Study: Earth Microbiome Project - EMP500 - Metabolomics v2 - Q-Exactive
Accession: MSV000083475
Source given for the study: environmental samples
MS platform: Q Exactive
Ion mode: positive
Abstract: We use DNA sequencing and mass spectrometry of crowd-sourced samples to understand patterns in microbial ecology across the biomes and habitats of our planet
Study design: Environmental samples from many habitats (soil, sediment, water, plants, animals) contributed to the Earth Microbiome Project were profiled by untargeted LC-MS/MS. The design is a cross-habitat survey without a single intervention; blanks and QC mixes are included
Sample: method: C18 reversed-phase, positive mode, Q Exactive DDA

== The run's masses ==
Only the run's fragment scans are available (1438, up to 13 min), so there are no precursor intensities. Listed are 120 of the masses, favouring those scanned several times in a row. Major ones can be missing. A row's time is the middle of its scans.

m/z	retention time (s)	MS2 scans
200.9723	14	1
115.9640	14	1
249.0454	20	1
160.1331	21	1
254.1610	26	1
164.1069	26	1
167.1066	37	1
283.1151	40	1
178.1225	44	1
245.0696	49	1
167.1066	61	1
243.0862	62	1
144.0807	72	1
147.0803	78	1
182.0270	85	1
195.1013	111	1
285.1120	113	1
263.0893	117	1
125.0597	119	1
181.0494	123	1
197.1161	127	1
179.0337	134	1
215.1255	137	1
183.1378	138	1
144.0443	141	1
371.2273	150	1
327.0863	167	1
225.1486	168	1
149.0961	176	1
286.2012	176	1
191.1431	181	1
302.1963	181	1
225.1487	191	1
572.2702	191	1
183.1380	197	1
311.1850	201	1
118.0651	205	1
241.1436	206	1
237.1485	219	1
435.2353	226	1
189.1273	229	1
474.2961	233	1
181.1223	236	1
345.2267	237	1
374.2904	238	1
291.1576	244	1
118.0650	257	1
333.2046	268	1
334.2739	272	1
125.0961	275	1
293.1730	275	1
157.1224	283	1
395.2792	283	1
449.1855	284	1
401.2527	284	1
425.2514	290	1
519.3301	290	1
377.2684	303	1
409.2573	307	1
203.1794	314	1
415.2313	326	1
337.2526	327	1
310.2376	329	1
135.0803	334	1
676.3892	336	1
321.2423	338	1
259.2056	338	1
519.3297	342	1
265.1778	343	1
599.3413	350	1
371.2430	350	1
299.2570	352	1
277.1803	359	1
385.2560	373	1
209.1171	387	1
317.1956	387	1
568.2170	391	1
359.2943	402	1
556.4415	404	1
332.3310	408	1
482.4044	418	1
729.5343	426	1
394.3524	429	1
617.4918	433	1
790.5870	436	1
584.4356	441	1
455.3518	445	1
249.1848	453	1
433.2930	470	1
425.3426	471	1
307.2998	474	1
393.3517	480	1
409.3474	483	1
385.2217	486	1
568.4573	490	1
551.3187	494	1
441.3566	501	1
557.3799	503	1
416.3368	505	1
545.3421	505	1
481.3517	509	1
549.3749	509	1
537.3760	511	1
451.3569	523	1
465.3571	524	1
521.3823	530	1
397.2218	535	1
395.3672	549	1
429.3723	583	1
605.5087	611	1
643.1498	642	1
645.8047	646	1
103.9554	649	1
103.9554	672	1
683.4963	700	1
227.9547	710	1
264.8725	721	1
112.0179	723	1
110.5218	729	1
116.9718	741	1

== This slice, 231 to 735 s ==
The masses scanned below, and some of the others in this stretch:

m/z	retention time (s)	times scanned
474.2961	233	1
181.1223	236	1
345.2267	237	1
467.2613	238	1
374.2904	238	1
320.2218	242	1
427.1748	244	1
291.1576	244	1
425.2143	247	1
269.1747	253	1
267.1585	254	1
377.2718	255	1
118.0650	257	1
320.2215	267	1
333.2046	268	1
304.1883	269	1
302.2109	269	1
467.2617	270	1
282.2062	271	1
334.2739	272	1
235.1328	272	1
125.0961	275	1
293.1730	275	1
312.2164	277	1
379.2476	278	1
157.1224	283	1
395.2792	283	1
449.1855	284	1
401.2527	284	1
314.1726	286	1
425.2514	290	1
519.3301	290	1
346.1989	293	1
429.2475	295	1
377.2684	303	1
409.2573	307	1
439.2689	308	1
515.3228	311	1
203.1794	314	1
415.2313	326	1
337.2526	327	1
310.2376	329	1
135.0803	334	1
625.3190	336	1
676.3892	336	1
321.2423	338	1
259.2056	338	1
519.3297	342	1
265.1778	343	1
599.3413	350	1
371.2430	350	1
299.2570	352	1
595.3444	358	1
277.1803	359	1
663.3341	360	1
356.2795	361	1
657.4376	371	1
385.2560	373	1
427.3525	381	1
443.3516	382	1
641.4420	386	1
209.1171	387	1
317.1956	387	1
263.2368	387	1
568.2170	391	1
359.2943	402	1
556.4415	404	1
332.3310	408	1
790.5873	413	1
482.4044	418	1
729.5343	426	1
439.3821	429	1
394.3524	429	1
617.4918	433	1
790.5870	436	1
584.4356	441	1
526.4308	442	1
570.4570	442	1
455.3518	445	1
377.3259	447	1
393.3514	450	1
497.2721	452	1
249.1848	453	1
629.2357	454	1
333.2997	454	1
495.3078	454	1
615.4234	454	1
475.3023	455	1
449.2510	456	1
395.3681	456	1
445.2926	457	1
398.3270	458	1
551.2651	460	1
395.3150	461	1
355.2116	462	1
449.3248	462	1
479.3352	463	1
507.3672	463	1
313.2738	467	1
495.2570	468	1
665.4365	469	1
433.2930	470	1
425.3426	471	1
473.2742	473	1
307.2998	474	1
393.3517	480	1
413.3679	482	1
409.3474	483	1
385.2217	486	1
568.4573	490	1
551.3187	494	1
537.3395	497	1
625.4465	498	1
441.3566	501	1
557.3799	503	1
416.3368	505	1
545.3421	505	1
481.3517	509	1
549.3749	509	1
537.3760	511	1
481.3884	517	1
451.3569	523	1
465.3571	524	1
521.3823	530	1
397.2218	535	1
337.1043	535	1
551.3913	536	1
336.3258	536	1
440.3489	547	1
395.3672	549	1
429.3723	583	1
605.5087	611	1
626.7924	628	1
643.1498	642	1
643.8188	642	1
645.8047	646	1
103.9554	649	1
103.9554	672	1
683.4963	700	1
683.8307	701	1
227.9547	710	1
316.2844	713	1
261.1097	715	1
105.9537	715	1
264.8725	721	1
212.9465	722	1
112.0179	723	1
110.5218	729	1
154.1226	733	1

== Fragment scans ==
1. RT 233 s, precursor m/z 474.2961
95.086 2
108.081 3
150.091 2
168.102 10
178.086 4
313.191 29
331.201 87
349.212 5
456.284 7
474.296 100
Formula candidates: C26H40N3O5+, score 0.88. The first would be C26H39N3O5 as [M+H]+. Under C26H40N3O5+: fragment formulas: 349.212 C19H29N2O4+, 331.201 C19H27N2O3+, 313.191 C19H25N2O2+, 178.086 C10H12NO2+, 168.102 C9H14NO2+. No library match.

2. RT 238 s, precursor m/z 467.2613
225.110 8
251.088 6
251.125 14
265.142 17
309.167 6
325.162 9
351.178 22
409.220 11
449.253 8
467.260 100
Ion C23H40NaO8+, likely [M+Na]+ of C23H40O8; structure open. (p = 0.92).
Fragment ions:
467.260 = C23H40NaO8+ (precursor)
409.220 = C20H34NaO7+ loss of C3H6O
351.178 = C17H28NaO6+
325.162 = C15H26NaO6+
309.167 = C15H26NaO5+
265.142 = C13H22NaO4+
251.125 = C12H20NaO4+
251.088 = C11H16NaO5+
225.110 = C10H18NaO4+

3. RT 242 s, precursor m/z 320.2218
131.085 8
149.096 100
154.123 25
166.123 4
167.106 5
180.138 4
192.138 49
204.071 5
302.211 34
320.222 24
Ion formula C19H30NO3+; adduct and structure open. (p = 0.99).
Fragment ions:
320.222 = C19H30NO3+ (precursor)
302.211 = C19H28NO2+ loss of H2O
192.138 = C12H18NO+
180.138 = C11H18NO+
167.106 = C10H15O2+
166.123 = C10H16NO+
154.123 = C9H16NO+
149.096 = C10H13O+
131.085 = C10H11+

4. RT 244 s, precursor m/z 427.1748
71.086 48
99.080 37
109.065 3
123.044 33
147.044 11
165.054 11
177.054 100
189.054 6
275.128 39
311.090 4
Tentative composition C24H27O7+. (p = 0.60).
Fragment ions:
275.128 = C16H19O4+
189.054 = C11H9O3+
177.054 = C10H9O3+
165.054 = C9H9O3+
147.044 = C9H7O2+
123.044 = C7H7O2+
99.080 = C6H11O+
71.086 = C5H11+

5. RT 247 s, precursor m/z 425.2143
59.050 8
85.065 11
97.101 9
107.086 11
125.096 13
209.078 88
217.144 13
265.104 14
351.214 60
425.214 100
Ion C20H34NaO8+, likely [M+Na]+ of C20H34O8; structure open. (p = 0.92).
Fragment ions:
425.214 = C20H34NaO8+ (precursor)
351.214 = C18H32NaO5+ loss of C2H2O3
265.104 = C12H18NaO5+
217.144 = C11H21O4+
209.078 = C9H14NaO4+
125.096 = C8H13O+
107.086 = C8H11+
97.101 = C7H13+
85.065 = C5H9O+
59.050 = C3H7O+

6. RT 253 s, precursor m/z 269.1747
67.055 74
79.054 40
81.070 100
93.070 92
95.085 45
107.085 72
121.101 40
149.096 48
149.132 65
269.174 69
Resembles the [M+H-H2O]+ spectrum of Dodecanedioic acid (O=C(O)CCCCCCCCCCC(=O)O, m/z 213.1485); the precursor differs by +C3H4O. (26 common, 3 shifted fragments) That gives C15H25O4+. The link is tentative.
Fragment ions:
269.174 = C15H25O4+ (precursor)
149.132 = C11H17+
149.096 = C10H13O+
107.085 = C8H11+
95.085 = C7H11+
93.070 = C7H9+
81.070 = C6H9+
79.054 = C6H7+
67.055 = C5H7+

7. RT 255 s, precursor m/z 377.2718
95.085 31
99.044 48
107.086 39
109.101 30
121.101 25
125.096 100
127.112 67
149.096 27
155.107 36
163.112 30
Ion C20H41O4S+; neutral C20H40O4S, RDBE 1; structure open.
Fragment ions:
163.112 = C11H15O+
155.107 = C9H15O2+
149.096 = C10H13O+
127.112 = C8H15O+
125.096 = C8H13O+
109.101 = C8H13+
107.086 = C8H11+
99.044 = C5H7O2+
95.085 = C7H11+

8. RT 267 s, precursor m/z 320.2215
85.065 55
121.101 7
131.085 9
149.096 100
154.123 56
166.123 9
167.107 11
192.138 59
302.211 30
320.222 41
Ion formula C19H30NO3+; adduct and structure open. (p = 0.99).
Fragment ions:
320.222 = C19H30NO3+ (precursor)
302.211 = C19H28NO2+ loss of H2O
192.138 = C12H18NO+
167.107 = C10H15O2+
166.123 = C10H16NO+
154.123 = C9H16NO+
149.096 = C10H13O+
131.085 = C10H11+
85.065 = C5H9O+

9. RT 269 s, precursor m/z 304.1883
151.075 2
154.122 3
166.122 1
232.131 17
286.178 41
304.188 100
Tentative composition C16H27NNaO3+. (p = 0.74).
Fragment ions:
304.188 = C16H27NNaO3+ (precursor)
286.178 = C16H25NNaO2+ loss of H2O
232.131 = C12H19NNaO2+ loss of C4H8O
154.122 = C9H16NO+
151.075 = C9H11O2+

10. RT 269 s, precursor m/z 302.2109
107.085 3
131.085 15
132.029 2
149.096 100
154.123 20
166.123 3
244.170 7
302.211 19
Tentative composition C19H28NO2+. (p = 0.87).
Fragment ions:
302.211 = C19H28NO2+ (precursor)
244.170 = C16H22NO+ loss of C3H6O
154.123 = C9H16NO+
149.096 = C10H13O+
131.085 = C10H11+

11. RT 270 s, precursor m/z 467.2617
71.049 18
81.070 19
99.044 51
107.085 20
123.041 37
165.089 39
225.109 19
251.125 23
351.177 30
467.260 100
Tentative composition C23H40NaO8+. (p = 0.59).
Fragment ions:
467.260 = C23H40NaO8+ (precursor)
351.177 = C17H28NaO6+
251.125 = C12H20NaO4+
225.109 = C10H18NaO4+
165.089 = C8H14NaO2+
123.041 = C5H8NaO2+
107.085 = C8H11+
99.044 = C5H7O2+
81.070 = C6H9+
71.049 = C4H7O+

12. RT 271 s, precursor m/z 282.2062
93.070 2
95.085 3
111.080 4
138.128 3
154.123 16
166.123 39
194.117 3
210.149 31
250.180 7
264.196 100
Ion C16H28NO3+, likely [M+H]+ of C16H27NO3; structure open. (p = 0.94). Class: Azaspirodecane derivatives.
Fragment ions:
264.196 = C16H26NO2+ loss of H2O
250.180 = C15H24NO2+ loss of CH4O
210.149 = C12H20NO2+ loss of C4H8O
166.123 = C10H16NO+
154.123 = C9H16NO+
111.080 = C7H11O+

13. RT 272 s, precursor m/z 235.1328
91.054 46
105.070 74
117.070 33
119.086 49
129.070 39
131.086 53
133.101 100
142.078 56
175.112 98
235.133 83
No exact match. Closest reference: Eremofortin B, CC(C)=C1CC2(C)C(=CC1=O)C1OC1C(O)C2C ([M+H]+ 249.1485), shifted by -14.0157 (-CH2). 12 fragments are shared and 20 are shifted. Formula C14H18O3, [M+H]+. The link is tentative.
Fragment ions:
235.133 = C14H19O3+ (precursor)
175.112 = C12H15O+ loss of C2H4O2
142.078 = C11H10+•
133.101 = C10H13+
131.086 = C10H11+
129.070 = C10H9+
119.086 = C9H11+
117.070 = C9H9+
105.070 = C8H9+
91.054 = C7H7+

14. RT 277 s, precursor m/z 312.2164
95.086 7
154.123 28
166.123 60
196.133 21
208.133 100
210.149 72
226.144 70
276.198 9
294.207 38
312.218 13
Ion formula C17H30NO4+; adduct and structure open. (p = 0.95).
Fragment ions:
312.218 = C17H30NO4+ (precursor)
294.207 = C17H28NO3+ loss of H2O
226.144 = C12H20NO3+ loss of C5H10O
210.149 = C12H20NO2+
208.133 = C12H18NO2+
196.133 = C11H18NO2+
166.123 = C10H16NO+
154.123 = C9H16NO+
95.086 = C7H11+

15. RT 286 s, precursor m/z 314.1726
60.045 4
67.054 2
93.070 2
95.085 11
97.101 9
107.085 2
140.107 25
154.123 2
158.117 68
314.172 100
Low-mass fragments fit 158.117 C8H16NO2+, 140.107 C8H14NO+, 97.101 C7H13+, 95.085 C7H11+. Formula: undetermined. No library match.

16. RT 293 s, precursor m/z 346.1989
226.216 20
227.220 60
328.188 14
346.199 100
Ion formula C18H29NNaO4+; adduct and structure open. This ion alone may not settle the call.

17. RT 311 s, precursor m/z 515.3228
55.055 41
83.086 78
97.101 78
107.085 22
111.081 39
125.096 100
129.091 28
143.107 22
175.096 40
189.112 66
Low-mass fragments fit 143.107 C8H15O2+, 129.091 C7H13O2+, 125.096 C8H13O+, 111.081 C7H11O+, 107.085 C8H11+, 97.101 C7H13+, 83.086 C6H11+. Formula candidates: C27H47O9+, score 0.15; C28H43N4O5+, score 0.13. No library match.

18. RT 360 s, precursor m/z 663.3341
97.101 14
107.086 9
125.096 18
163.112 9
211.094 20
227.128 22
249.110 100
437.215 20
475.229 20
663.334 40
Tentative composition C33H52NaO12+. This ion alone may not settle the call. (p = 0.70).
Fragment ions:
663.334 = C33H52NaO12+ (precursor)
475.229 = C24H36NaO8+
437.215 = C21H34NaO8+
249.110 = C12H18NaO4+
227.128 = C12H19O4+
211.094 = C9H16NaO4+
163.112 = C11H15O+
125.096 = C8H13O+
107.086 = C8H11+
97.101 = C7H13+

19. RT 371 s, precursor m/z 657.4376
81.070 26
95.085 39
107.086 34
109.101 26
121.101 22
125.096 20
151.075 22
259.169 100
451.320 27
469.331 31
Low-mass fragments fit 151.075 C9H11O2+, 125.096 C8H13O+, 109.101 C8H13+, 107.086 C8H11+, 95.085 C7H11+, 81.070 C6H9+. Formula candidates: C39H61O8+, score 0.18. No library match.

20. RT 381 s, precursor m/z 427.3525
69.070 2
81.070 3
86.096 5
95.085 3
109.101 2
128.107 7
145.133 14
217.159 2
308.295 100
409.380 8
[M+H]+ of C24H46N2O4; a weak lead is CCCCCCCCC=CCCCCCCCC(=O)NCCN(CCO)CC(=O)O or something close to it. (p = 0.52).
Fragment ions:
308.295 = C20H38NO+
145.133 = C7H17N2O+
128.107 = C7H14NO+
86.096 = C5H12N+

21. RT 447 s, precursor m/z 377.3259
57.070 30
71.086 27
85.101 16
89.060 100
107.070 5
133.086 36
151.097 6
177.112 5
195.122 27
[M+H]+ of C21H44O5; a weak lead is 2-[2-[2-(2-tridecoxyethoxy)ethoxy]ethoxy]ethanol, CCCCCCCCCCCCCOCCOCCOCCOCCO or something close to it. (p = 0.58). Class: Organooxygen compounds.
Fragment ions:
195.122 = C8H19O5+
151.097 = C6H15O4+
107.070 = C4H11O3+
85.101 = C6H13+
71.086 = C5H11+
57.070 = C4H9+

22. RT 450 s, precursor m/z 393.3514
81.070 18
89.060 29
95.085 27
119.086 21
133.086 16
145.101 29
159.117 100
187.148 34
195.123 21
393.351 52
Tentative composition C29H45+. (p = 0.81).
Fragment ions:
393.351 = C29H45+ (precursor)
187.148 = C14H19+
159.117 = C12H15+
145.101 = C11H13+
119.086 = C9H11+
95.085 = C7H11+
81.070 = C6H9+
Possible structures for C29H44 [M+H]+ (probability):
Cc1ccc2c(c1C)CCC1C2(C)CCC2C3(C)CCCC(C)(C)C3CCC12C: 12%
other: 88%

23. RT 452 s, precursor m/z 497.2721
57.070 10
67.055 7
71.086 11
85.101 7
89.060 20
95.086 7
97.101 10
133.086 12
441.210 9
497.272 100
Ion C24H42NaO9+, likely [M+Na]+ of C24H42O9; structure open. A better scan would help confirm this. (p = 0.86).
Fragment ions:
497.272 = C24H42NaO9+ (precursor)
441.210 = C20H34NaO9+ loss of C4H8
133.086 = C6H13O3+
97.101 = C7H13+
95.086 = C7H11+
89.060 = C4H9O2+
85.101 = C6H13+
71.086 = C5H11+
67.055 = C5H7+
57.070 = C4H9+

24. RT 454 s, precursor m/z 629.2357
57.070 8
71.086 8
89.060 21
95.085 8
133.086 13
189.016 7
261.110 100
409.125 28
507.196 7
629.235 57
Ion C34H38NaO10+, likely [M+Na]+ of C34H38O10; structure open. (p = 0.81).
Fragment ions:
629.235 = C34H38NaO10+ (precursor)
409.125 = C21H22NaO7+
261.110 = C13H18NaO4+
189.016 = C8H6NaO4+
95.085 = C7H11+
71.086 = C5H11+
57.070 = C4H9+

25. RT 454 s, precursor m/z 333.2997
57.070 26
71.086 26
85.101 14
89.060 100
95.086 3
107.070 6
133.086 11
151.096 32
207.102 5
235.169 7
[M+H]+ of C19H40O4; a weak lead is 2-[2-(2-tridecoxyethoxy)ethoxy]ethanol, CCCCCCCCCCCCCOCCOCCOCCO or something close to it. (p = 0.64). Class: Organooxygen compounds.
Fragment ions:
151.096 = C6H15O4+
107.070 = C4H11O3+
85.101 = C6H13+
71.086 = C5H11+
57.070 = C4H9+

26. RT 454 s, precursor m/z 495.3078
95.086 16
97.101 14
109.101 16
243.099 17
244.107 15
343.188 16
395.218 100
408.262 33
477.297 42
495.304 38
Ion C24H48O8P+, likely [M+H]+ of C24H47O8P; structure open. (p = 0.84). Class: Glycerophospholipids. A better scan would help confirm this.
Fragment ions:
495.304 = C24H48O8P+ (precursor)
477.297 = C24H46O7P+ loss of H2O
395.218 = C18H36O7P+
343.188 = C14H32O7P+
243.099 = C8H20O6P+
109.101 = C8H13+
97.101 = C7H13+
95.086 = C7H11+

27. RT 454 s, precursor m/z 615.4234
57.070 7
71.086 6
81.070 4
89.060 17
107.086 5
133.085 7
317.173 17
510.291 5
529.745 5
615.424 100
Ion C35H60NaO7+, likely [M+Na]+ of C35H60O7; structure open. A better scan would help confirm this. (p = 0.72).
Fragment ions:
615.424 = C35H60NaO7+ (precursor)
107.086 = C8H11+
81.070 = C6H9+
71.086 = C5H11+
57.070 = C4H9+

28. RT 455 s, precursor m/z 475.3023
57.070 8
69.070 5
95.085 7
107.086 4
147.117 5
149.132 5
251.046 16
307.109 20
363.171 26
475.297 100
Low-mass fragments fit 149.132 C11H17+, 147.117 C11H15+, 107.086 C8H11+, 95.085 C7H11+, 69.070 C5H9+, 57.070 C4H9+. Formula: undetermined. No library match.

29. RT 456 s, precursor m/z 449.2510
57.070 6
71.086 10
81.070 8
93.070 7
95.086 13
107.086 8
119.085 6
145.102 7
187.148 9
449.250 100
Tentative composition C23H38NaO7+. A better scan would help confirm this. (p = 0.77).
Fragment ions:
449.250 = C23H38NaO7+ (precursor)
187.148 = C14H19+
145.102 = C11H13+
119.085 = C9H11+
107.086 = C8H11+
95.086 = C7H11+
93.070 = C7H9+
81.070 = C6H9+
71.086 = C5H11+
57.070 = C4H9+

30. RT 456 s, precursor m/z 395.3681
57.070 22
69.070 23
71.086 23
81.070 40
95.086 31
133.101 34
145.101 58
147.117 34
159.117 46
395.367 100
Ion C29H47+, likely [M+H-2H2O]+ of C29H50O2; structure open. (p = 0.86). Class: Steroids and steroid derivatives.
Fragment ions:
395.367 = C29H47+ (precursor)
159.117 = C12H15+
147.117 = C11H15+
145.101 = C11H13+
133.101 = C10H13+
95.086 = C7H11+
81.070 = C6H9+
71.086 = C5H11+
69.070 = C5H9+
57.070 = C4H9+

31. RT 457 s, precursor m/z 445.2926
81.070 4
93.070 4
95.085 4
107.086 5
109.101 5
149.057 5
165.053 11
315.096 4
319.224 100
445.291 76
Tentative composition C25H42NaO5+. This ion alone may not settle the call. (p = 0.77).
Fragment ions:
445.291 = C25H42NaO5+ (precursor)
319.224 = C18H32NaO3+
165.053 = C7H10NaO3+
149.057 = C7H10NaO2+
109.101 = C8H13+
107.086 = C8H11+
81.070 = C6H9+

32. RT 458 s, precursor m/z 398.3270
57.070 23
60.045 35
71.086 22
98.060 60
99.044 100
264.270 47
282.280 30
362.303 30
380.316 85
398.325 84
Tentative composition C23H44NO4+. (p = 0.89).
Fragment ions:
398.325 = C23H44NO4+ (precursor)
380.316 = C23H42NO3+ loss of H2O
282.280 = C18H36NO+
99.044 = C5H7O2+
98.060 = C5H8NO+
71.086 = C5H11+
60.045 = C2H6NO+
57.070 = C4H9+

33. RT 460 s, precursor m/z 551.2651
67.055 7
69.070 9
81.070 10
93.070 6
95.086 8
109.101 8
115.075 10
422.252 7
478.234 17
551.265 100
Low-mass fragments fit 115.075 C6H11O2+, 109.101 C8H13+, 95.086 C7H11+, 93.070 C7H9+, 81.070 C6H9+, 69.070 C5H9+. Formula: undetermined. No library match.

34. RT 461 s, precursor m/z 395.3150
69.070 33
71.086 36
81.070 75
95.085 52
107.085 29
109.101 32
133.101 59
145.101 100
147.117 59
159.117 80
Ion formula C24H43O4+; adduct and structure open. A better scan would help confirm this. (p = 0.91).
Fragment ions:
159.117 = C12H15+
147.117 = C11H15+
145.101 = C11H13+
133.101 = C10H13+
109.101 = C8H13+
107.085 = C8H11+
95.085 = C7H11+
81.070 = C6H9+
71.086 = C5H11+
69.070 = C5H9+

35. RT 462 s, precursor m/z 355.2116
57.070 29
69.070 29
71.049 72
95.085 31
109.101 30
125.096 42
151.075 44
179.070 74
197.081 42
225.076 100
Ion C19H31O6+, likely [M+H]+ of C19H30O6; structure open. (p = 0.79).
Fragment ions:
225.076 = C11H13O5+
197.081 = C10H13O4+
179.070 = C10H11O3+
151.075 = C9H11O2+
125.096 = C8H13O+
109.101 = C8H13+
95.085 = C7H11+
71.049 = C4H7O+
69.070 = C5H9+
57.070 = C4H9+

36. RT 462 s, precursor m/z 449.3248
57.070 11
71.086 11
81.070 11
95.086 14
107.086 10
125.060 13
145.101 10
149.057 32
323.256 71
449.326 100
Tentative composition C25H46NaO5+. A better scan would help confirm this. (p = 0.69).
Fragment ions:
449.326 = C25H46NaO5+ (precursor)
323.256 = C18H36NaO3+
149.057 = C7H10NaO2+
145.101 = C11H13+
125.060 = C7H9O2+
107.086 = C8H11+
95.086 = C7H11+
81.070 = C6H9+
71.086 = C5H11+
57.070 = C4H9+

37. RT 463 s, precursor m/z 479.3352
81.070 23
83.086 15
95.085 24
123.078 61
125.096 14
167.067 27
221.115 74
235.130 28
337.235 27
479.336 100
Tentative composition C26H48NaO6+. A better scan would help confirm this. (p = 0.69).
Fragment ions:
479.336 = C26H48NaO6+ (precursor)
337.235 = C18H34NaO4+
235.130 = C12H20NaO3+
221.115 = C11H18NaO3+
167.067 = C7H12NaO3+
125.096 = C8H13O+
123.078 = C6H12NaO+
95.085 = C7H11+
83.086 = C6H11+
81.070 = C6H9+

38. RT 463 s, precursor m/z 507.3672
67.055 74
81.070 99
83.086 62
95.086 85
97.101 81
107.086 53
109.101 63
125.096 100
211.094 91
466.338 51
Tentative composition C30H51O6+.
Fragment ions:
125.096 = C8H13O+
109.101 = C8H13+
107.086 = C8H11+
97.101 = C7H13+
95.086 = C7H11+
83.086 = C6H11+
81.070 = C6H9+
67.055 = C5H7+

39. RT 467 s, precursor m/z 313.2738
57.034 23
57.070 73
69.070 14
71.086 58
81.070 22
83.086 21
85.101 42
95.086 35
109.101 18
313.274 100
Likely the lipid MG 16:0 (C19H38O4, [M+H-H2O]+). (p = 0.84).
Fragment ions:
313.274 = C19H37O3+ (precursor)
109.101 = C8H13+
95.086 = C7H11+
85.101 = C6H13+
83.086 = C6H11+
81.070 = C6H9+
71.086 = C5H11+
69.070 = C5H9+
57.070 = C4H9+
57.034 = C3H5O+

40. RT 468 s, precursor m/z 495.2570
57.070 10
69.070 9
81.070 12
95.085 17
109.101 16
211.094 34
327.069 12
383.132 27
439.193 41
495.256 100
Tentative composition C24H40NaO9+. This ion alone may not settle the call. (p = 0.66).
Fragment ions:
495.256 = C24H40NaO9+ (precursor)
439.193 = C20H32NaO9+ loss of C4H8
383.132 = C16H24NaO9+
327.069 = C12H16NaO9+
211.094 = C9H16NaO4+
109.101 = C8H13+
95.085 = C7H11+
81.070 = C6H9+
69.070 = C5H9+
57.070 = C4H9+

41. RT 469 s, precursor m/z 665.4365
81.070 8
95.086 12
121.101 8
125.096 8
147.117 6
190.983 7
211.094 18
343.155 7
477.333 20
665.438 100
Tentative composition C36H61N2O9+. This ion alone may not settle the call. (p = 0.72).
Fragment ions:
665.438 = C36H61N2O9+ (precursor)
477.333 = C27H45N2O5+
147.117 = C11H15+
125.096 = C8H13O+
95.086 = C7H11+
81.070 = C6H9+

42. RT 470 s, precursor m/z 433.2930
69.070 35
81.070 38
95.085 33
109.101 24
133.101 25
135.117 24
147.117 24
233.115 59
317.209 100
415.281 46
Ion C24H42NaO5+, likely [M+Na]+ of C24H42O5; structure open. A better scan would help confirm this. (p = 0.77).
Fragment ions:
415.281 = C24H40NaO4+ loss of H2O
317.209 = C18H30NaO3+
233.115 = C12H18NaO3+
147.117 = C11H15+
135.117 = C10H15+
133.101 = C10H13+
109.101 = C8H13+
95.085 = C7H11+
81.070 = C6H9+
69.070 = C5H9+

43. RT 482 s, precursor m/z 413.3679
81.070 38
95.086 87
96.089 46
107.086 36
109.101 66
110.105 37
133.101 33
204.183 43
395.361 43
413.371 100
Low-mass fragments fit 133.101 C10H13+, 109.101 C8H13+, 107.086 C8H11+, 95.086 C7H11+, 81.070 C6H9+. Formula: undetermined. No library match.

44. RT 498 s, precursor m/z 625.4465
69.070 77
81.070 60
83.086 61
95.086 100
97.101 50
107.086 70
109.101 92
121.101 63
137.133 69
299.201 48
Formula candidates: C39H61O6+, score 0.73. The first would be C39H60O6 as [M+H]+. Under C39H61O6+: fragment formulas: 299.201 C20H27O2+, 137.133 C10H17+, 109.101 C8H13+, 107.086 C8H11+, 97.101 C7H13+, 95.086 C7H11+, 83.086 C6H11+, 81.070 C6H9+, 69.070 C5H9+. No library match.

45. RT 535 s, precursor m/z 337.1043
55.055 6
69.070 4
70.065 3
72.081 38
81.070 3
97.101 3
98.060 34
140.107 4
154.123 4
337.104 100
Tentative composition C18H18NaO5+. The call may need more than this one scan.

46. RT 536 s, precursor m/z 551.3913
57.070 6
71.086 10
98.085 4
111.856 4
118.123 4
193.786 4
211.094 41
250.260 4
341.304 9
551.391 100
Tentative composition C30H56NaO7+.
Fragment ions:
551.391 = C30H56NaO7+ (precursor)
341.304 = C21H41O3+
211.094 = C9H16NaO4+
71.086 = C5H11+
57.070 = C4H9+

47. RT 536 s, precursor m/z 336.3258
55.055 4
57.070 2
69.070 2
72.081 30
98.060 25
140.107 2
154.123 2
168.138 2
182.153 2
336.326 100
Ion C22H42NO+, likely [M+H]+ of C22H41NO; structure open. (p = 0.95). Class: Pyrrolidines.
Fragment ions:
336.326 = C22H42NO+ (precursor)
182.153 = C11H20NO+
168.138 = C10H18NO+
154.123 = C9H16NO+
140.107 = C8H14NO+
98.060 = C5H8NO+
72.081 = C4H10N+
69.070 = C5H9+
57.070 = C4H9+
55.055 = C4H7+

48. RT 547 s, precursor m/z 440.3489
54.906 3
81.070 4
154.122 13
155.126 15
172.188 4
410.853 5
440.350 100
Ion formula C27H47NNaO2+; adduct and structure open. This ion alone may not settle the call.

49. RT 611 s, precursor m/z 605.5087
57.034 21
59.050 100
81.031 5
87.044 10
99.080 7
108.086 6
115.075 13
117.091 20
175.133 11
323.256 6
Low-mass fragments fit 117.091 C6H13O2+, 115.075 C6H11O2+, 99.080 C6H11O+, 87.044 C4H7O2+, 59.050 C3H7O+. Formula: undetermined. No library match.

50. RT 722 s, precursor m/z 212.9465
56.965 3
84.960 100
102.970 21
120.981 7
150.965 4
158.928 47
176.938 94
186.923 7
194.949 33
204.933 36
Reads as inorganic or metal-containing ion. (p = 0.80)

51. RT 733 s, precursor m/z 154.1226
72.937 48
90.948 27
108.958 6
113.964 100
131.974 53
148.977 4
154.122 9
Tentative composition C9H16NO+. The call may need more than this one scan. Much of the strong signal is not assigned to this ion.

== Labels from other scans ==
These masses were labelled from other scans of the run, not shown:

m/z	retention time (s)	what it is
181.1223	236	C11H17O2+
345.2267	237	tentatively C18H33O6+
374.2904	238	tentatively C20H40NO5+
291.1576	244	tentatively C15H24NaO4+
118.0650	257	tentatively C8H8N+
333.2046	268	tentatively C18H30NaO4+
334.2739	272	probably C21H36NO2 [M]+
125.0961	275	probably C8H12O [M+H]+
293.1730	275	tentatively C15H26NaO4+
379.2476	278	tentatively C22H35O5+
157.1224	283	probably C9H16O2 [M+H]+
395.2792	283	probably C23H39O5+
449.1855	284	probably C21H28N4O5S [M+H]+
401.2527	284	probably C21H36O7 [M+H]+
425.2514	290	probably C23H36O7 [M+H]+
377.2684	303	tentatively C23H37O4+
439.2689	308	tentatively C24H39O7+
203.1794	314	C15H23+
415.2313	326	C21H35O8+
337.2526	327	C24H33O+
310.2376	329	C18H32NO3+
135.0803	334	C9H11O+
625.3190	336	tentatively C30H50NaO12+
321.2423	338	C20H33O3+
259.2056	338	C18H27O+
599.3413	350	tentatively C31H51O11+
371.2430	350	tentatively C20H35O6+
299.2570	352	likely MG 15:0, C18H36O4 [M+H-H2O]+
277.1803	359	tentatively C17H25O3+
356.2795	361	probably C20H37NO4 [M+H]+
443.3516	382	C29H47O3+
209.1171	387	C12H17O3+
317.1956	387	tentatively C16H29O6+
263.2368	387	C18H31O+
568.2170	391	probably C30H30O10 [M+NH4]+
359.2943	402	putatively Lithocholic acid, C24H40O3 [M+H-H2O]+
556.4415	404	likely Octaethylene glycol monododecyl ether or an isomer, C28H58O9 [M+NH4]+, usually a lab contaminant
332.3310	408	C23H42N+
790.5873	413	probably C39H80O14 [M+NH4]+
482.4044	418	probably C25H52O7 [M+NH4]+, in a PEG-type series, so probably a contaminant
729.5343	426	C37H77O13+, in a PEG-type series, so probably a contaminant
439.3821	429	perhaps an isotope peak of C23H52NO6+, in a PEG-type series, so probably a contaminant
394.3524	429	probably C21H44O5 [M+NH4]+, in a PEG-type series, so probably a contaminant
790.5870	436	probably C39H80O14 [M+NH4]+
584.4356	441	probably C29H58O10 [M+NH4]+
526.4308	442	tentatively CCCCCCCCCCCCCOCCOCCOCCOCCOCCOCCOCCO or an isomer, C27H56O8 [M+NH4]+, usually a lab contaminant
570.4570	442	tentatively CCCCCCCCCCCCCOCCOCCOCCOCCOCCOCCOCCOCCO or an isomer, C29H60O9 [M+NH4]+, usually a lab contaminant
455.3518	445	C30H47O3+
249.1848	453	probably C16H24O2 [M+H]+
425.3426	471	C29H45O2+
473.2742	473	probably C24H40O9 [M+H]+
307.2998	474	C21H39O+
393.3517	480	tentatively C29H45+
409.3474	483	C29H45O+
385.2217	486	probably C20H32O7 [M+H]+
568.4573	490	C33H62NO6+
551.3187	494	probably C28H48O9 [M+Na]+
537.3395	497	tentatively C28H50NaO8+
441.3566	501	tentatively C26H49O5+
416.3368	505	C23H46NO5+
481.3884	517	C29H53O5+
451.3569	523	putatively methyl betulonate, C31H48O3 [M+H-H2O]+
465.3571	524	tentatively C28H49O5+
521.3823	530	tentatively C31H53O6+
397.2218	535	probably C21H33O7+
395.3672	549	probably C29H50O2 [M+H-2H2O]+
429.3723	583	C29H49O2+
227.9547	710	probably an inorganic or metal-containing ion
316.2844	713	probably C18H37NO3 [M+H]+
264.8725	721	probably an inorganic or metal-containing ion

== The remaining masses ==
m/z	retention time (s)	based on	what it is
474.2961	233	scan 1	no label
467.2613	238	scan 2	probably C23H40O8 [M+Na]+
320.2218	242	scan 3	C19H30NO3+
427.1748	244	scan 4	tentatively C24H27O7+
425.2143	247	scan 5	probably C20H34O8 [M+Na]+
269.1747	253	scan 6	C15H25O4+
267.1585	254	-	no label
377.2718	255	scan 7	C20H41O4S+
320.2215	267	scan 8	C19H30NO3+
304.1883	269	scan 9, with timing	probably [M+Na]+ of the molecule that gives 282.2062 (C16H27NO3)
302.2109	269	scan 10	tentatively C19H28NO2+
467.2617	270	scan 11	tentatively C23H40NaO8+
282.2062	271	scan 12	probably C16H27NO3 [M+H]+
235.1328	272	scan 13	probably C14H18O3 [M+H]+
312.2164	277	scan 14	C17H30NO4+
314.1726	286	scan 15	no label
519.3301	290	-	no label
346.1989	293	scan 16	probably C18H29NNaO4+
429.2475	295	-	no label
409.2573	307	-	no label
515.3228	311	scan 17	no label
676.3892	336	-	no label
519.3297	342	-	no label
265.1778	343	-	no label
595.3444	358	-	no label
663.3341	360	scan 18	tentatively C33H52NaO12+
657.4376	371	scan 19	no label
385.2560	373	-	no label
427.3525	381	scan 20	tentatively CCCCCCCCC=CCCCCCCCC(=O)NCCN(CCO)CC(=O)O or an isomer, C24H46N2O4 [M+H]+, usually a lab contaminant
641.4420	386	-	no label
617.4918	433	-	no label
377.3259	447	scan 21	tentatively 2-[2-[2-(2-tridecoxyethoxy)ethoxy]ethoxy]ethanol or an isomer, C21H44O5 [M+H]+, usually a lab contaminant
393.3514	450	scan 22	tentatively C29H45+
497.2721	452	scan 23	probably C24H42O9 [M+Na]+
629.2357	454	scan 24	probably C34H38O10 [M+Na]+
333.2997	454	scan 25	tentatively 2-[2-(2-tridecoxyethoxy)ethoxy]ethanol or an isomer, C19H40O4 [M+H]+, usually a lab contaminant
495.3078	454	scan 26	probably C24H47O8P [M+H]+
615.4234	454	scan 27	probably C35H60O7 [M+Na]+
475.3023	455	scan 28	no label
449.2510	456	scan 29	tentatively C23H38NaO7+
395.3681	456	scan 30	probably C29H50O2 [M+H-2H2O]+
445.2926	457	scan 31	tentatively C25H42NaO5+
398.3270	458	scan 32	tentatively C23H44NO4+
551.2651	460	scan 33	no label
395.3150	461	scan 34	probably C24H43O4+
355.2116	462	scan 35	probably C19H30O6 [M+H]+
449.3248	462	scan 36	tentatively C25H46NaO5+
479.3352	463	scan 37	tentatively C26H48NaO6+
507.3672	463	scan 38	tentatively C30H51O6+
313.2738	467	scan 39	likely MG 16:0, C19H38O4 [M+H-H2O]+
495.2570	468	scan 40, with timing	probably [M+Na]+ of the molecule that gives 473.2742 (C24H40O9)
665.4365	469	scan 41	tentatively C36H61N2O9+
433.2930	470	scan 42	probably C24H42O5 [M+Na]+
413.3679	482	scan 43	no label
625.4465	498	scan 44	no label
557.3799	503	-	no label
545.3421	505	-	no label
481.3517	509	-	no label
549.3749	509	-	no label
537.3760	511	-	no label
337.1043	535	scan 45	tentatively C18H18NaO5+
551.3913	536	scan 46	tentatively C30H56NaO7+
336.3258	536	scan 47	probably C22H41NO [M+H]+
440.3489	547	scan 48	probably C27H47NNaO2+
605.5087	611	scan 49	no label
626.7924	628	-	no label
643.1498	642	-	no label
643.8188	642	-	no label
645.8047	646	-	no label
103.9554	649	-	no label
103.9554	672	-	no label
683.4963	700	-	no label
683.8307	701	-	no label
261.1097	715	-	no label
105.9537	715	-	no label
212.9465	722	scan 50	probably an inorganic or metal-containing ion
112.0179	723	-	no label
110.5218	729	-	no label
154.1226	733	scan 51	tentatively C9H16NO+ (the spectrum may be mixed)

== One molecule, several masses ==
- At 271 s, 2 masses probably come from one molecule, C16H27NO3: 282.2062 [M+H]+ and 304.1883 [M+Na]+.
- At 473 s, 2 masses probably come from one molecule, C24H40O9: 473.2742 [M+H]+ and 495.2570 [M+Na]+.